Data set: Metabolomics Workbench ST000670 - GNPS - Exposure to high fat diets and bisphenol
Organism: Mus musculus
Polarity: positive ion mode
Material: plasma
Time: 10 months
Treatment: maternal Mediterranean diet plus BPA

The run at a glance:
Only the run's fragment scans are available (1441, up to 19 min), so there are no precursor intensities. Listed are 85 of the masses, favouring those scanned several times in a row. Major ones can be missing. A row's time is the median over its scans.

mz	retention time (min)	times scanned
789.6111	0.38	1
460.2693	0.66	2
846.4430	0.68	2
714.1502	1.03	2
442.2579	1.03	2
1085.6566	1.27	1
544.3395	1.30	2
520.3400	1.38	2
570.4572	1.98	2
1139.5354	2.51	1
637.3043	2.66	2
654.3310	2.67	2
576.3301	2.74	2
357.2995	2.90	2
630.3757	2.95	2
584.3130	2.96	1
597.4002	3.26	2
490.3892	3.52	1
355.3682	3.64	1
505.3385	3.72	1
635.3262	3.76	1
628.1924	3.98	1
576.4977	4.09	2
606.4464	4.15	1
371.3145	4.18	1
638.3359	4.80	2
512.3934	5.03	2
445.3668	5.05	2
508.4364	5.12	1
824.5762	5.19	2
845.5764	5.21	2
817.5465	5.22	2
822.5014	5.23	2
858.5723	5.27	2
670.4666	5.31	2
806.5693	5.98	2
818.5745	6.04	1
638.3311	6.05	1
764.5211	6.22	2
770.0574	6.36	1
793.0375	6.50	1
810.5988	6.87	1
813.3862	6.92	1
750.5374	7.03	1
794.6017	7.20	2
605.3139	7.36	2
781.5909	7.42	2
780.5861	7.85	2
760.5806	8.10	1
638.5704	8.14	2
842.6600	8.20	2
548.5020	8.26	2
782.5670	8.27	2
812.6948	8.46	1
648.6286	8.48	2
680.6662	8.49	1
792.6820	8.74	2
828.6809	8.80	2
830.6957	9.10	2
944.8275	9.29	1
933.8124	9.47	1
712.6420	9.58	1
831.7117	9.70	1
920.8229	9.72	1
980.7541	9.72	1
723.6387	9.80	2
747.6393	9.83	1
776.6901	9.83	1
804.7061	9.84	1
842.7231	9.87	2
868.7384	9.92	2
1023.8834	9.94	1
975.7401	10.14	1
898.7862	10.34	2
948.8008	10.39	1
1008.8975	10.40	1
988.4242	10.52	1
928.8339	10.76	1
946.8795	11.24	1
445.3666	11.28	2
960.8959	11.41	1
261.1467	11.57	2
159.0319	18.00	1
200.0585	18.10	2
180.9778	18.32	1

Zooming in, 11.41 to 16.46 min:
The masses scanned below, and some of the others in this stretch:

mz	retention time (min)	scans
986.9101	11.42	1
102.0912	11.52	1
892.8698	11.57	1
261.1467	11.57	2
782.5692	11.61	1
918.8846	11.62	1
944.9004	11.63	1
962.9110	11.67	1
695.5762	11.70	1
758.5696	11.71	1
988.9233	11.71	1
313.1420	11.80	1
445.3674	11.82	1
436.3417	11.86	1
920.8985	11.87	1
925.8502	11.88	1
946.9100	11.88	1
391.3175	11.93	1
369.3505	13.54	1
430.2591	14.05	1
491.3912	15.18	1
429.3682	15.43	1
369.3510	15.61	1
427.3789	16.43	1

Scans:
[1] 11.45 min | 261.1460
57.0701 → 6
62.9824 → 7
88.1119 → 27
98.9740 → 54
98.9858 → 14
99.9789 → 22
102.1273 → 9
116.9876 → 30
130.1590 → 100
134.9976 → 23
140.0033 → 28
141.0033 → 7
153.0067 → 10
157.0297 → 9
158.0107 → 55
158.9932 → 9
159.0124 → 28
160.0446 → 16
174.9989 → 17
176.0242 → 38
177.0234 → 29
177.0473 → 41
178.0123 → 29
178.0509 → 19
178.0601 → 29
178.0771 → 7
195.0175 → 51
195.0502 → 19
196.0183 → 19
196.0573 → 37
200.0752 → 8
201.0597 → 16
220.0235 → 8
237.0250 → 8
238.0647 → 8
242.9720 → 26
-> Small ions: 130.1590 C8H20N+, 102.1273 C6H16N+, 88.1119 C5H14N+, 57.0701 C4H9+.

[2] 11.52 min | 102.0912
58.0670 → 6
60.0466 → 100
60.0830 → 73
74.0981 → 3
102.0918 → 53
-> Best ion formula, uncertain: C5H12NO+.

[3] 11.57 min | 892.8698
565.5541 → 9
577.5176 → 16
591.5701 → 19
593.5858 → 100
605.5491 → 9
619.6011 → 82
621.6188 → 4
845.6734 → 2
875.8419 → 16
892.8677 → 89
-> Best ion formula, uncertain: C57H114NO5+.
Peak assignments: m/z 565.5541 C37H73O3+ | m/z 591.5701 C39H75O3+ | m/z 593.5858 C39H77O3+ | m/z 619.6011 C41H79O3+ | m/z 621.6188 C41H81O3+ | m/z 875.8419 C57H111O5+ | m/z 892.8677 C57H114NO5+ (precursor)

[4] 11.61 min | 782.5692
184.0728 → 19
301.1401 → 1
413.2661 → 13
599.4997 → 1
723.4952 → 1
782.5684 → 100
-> Likely formula C44H80NO8P ([M+H]+, ion C44H81NO8P+). (p = 0.84).
Peak assignments: m/z 184.0728 C5H15NO4P+ | m/z 723.4952 C41H72O8P+ | m/z 782.5684 C44H81NO8P+ (precursor)

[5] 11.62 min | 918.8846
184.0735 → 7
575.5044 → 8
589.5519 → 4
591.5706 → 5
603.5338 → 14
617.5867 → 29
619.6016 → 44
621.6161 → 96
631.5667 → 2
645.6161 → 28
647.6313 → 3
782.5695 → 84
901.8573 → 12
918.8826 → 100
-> Best ion formula, uncertain: C59H116NO5+.
Peak assignments: m/z 591.5706 C39H75O3+ | m/z 617.5867 C41H77O3+ | m/z 619.6016 C41H79O3+ | m/z 621.6161 C41H81O3+ | m/z 645.6161 C43H81O3+ | m/z 901.8573 C59H113O5+ | m/z 918.8826 C59H116NO5+ (precursor)

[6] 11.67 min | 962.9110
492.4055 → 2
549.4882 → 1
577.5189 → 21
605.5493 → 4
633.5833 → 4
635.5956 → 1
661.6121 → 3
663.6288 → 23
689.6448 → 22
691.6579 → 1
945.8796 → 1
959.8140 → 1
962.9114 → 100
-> [M+NH4]+ of TG 58:1, C61H116O6 (rule-based lipid annotation).
Peak assignments: m/z 492.4055 C30H54NO4+ | m/z 577.5189 C37H69O4+ | m/z 605.5493 C39H73O4+ | m/z 633.5833 C41H77O4+ | m/z 661.6121 C43H81O4+ | m/z 663.6288 C43H83O4+ | m/z 689.6448 C45H85O4+ | m/z 691.6579 C45H87O4+ | m/z 962.9114 C61H120NO6+ (precursor)

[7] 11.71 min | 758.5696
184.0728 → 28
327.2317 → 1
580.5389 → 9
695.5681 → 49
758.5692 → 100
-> phosphatidylcholine; PC 34:2; C42H80NO8P; [M+H]+.
Peak assignments: m/z 184.0728 C5H15NO4P+ | m/z 758.5692 C42H81NO8P+ (precursor)

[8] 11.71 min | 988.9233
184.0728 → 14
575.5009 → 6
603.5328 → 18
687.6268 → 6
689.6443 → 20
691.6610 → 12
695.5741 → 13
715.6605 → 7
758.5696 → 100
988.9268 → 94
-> Ion formula C63H122NO6+; adduct and structure open. A better scan would help confirm this.

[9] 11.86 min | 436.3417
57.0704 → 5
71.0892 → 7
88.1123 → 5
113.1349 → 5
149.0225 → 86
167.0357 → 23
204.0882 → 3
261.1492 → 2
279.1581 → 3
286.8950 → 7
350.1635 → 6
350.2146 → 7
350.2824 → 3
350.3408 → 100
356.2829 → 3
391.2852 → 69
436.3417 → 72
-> Ion formula C26H46NO4+; adduct and structure open. (p = 1.00).
Peak assignments: m/z 57.0704 C4H9+ | m/z 149.0225 C8H5O3+ | m/z 350.3408 C23H44NO+ | m/z 391.2852 C24H39O4+ | m/z 436.3417 C26H46NO4+ (precursor)

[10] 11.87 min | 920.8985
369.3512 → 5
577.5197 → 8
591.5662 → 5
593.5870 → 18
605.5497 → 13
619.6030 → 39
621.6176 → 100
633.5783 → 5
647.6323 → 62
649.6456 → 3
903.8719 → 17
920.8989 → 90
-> Best ion formula, uncertain: C59H118NO5+.
Peak assignments: m/z 369.3512 C27H45+ | m/z 593.5870 C39H77O3+ | m/z 619.6030 C41H79O3+ | m/z 621.6176 C41H81O3+ | m/z 647.6323 C43H83O3+ | m/z 903.8719 C59H115O5+ | m/z 920.8989 C59H118NO5+ (precursor)

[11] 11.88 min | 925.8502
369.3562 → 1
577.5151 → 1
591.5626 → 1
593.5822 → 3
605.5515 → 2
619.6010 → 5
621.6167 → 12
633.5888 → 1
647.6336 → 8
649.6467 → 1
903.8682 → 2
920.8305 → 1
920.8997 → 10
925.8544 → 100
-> Best ion formula, uncertain: C59H114NaO5+.
Peak assignments: m/z 577.5151 C35H70NaO4+ | m/z 621.6167 C41H81O3+ | m/z 649.6467 C43H85O3+ | m/z 925.8544 C59H114NaO5+ (precursor)

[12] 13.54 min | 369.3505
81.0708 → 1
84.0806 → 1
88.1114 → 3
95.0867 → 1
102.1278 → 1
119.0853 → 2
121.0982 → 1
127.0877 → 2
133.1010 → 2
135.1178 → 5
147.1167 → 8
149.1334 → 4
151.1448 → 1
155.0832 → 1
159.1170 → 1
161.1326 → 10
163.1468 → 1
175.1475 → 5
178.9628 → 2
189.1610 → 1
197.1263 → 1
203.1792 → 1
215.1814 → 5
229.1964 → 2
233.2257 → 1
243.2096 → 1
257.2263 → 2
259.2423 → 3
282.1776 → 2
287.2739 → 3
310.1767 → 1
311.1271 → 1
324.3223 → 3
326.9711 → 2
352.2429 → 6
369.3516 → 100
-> Ion formula C27H45+; adduct and structure open. (p = 0.97). Likely class: Steroids and steroid derivatives.
Peak assignments: m/z 81.0708 C6H9+ | m/z 119.0853 C9H11+ | m/z 133.1010 C10H13+ | m/z 135.1178 C10H15+ | m/z 147.1167 C11H15+ | m/z 149.1334 C11H17+ | m/z 159.1170 C12H15+ | m/z 161.1326 C12H17+ | m/z 175.1475 C13H19+ | m/z 203.1792 C15H23+ | m/z 229.1964 C17H25+ | m/z 233.2257 C17H29+ | m/z 243.2096 C18H27+ | m/z 257.2263 C19H29+ | m/z 259.2423 C19H31+ | m/z 287.2739 C21H35+ | m/z 369.3516 C27H45+ (precursor)

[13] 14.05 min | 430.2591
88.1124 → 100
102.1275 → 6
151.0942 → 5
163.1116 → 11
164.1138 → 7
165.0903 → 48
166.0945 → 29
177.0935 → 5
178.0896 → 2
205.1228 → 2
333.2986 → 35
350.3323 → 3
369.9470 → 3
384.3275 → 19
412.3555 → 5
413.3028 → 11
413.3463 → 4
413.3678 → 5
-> Small ions: 102.1275 C6H16N+, 88.1124 C5H14N+.

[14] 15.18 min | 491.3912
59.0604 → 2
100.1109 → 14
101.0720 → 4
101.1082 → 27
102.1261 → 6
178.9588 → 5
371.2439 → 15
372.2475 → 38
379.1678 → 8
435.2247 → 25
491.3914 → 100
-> Small ions: 101.1082 C5H13N2+, 101.0720 C4H9N2O+.

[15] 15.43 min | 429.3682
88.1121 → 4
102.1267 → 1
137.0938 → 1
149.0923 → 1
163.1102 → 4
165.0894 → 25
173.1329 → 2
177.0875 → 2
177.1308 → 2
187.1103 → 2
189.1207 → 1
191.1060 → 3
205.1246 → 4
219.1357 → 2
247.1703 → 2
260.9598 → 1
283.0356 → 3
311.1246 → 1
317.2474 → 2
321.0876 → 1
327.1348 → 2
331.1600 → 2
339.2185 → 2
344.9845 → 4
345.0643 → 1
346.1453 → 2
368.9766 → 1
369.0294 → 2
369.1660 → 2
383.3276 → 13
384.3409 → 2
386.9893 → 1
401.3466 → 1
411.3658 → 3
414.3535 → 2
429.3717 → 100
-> Losses from the precursor: C2H6O to 383.3276. Small ions: 173.1329 C13H17+, 102.1267 C6H16N+, 88.1121 C5H14N+.

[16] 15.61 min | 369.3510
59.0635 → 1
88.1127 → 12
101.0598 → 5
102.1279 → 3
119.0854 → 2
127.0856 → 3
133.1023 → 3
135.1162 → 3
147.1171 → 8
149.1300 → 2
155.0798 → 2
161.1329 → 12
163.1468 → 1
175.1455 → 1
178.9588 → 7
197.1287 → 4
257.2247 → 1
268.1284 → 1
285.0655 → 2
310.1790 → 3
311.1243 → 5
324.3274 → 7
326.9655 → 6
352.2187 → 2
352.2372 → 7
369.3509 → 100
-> Small ions: 161.1329 C12H17+, 147.1171 C11H15+, 135.1162 C10H15+, 133.1023 C10H13+, 119.0854 C9H11+, 102.1279 C6H16N+, 88.1127 C5H14N+.

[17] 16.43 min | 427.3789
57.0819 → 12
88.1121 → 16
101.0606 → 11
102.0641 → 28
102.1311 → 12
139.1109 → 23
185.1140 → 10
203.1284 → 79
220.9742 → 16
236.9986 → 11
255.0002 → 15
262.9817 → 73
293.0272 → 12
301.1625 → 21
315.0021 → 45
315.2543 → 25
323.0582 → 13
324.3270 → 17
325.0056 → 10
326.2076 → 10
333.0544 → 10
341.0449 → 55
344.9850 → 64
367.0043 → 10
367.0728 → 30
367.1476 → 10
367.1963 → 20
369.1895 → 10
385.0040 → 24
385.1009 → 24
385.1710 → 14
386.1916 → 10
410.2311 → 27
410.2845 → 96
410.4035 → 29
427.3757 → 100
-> Best ion formula, uncertain: C26H51O4+. The call may need more than this one scan.

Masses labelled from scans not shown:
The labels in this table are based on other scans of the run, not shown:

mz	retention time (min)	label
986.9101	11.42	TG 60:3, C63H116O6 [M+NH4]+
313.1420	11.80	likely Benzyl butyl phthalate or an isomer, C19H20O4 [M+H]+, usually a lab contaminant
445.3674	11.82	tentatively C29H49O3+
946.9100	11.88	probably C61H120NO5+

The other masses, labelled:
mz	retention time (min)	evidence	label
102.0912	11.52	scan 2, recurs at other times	tentatively C5H12NO+ (perhaps background, or a peak's tail)
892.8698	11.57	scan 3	tentatively C57H114NO5+
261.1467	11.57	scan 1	unknown
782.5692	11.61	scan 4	probably C44H80NO8P [M+H]+
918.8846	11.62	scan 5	tentatively C59H116NO5+
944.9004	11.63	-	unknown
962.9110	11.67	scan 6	TG 58:1, C61H116O6 [M+NH4]+
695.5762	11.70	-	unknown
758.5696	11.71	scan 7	PC 34:2, C42H80NO8P [M+H]+
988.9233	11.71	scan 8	probably C63H122NO6+
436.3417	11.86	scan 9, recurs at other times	C26H46NO4+ (perhaps background, or a peak's tail)
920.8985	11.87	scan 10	tentatively C59H118NO5+
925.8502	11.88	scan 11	tentatively C59H114NaO5+
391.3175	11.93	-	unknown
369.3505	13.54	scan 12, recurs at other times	C27H45+ (perhaps background, or a peak's tail)
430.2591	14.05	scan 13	unknown
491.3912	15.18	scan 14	unknown
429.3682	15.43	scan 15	unknown
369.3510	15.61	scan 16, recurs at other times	unknown (perhaps background, or a peak's tail)
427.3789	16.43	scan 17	tentatively C26H51O4+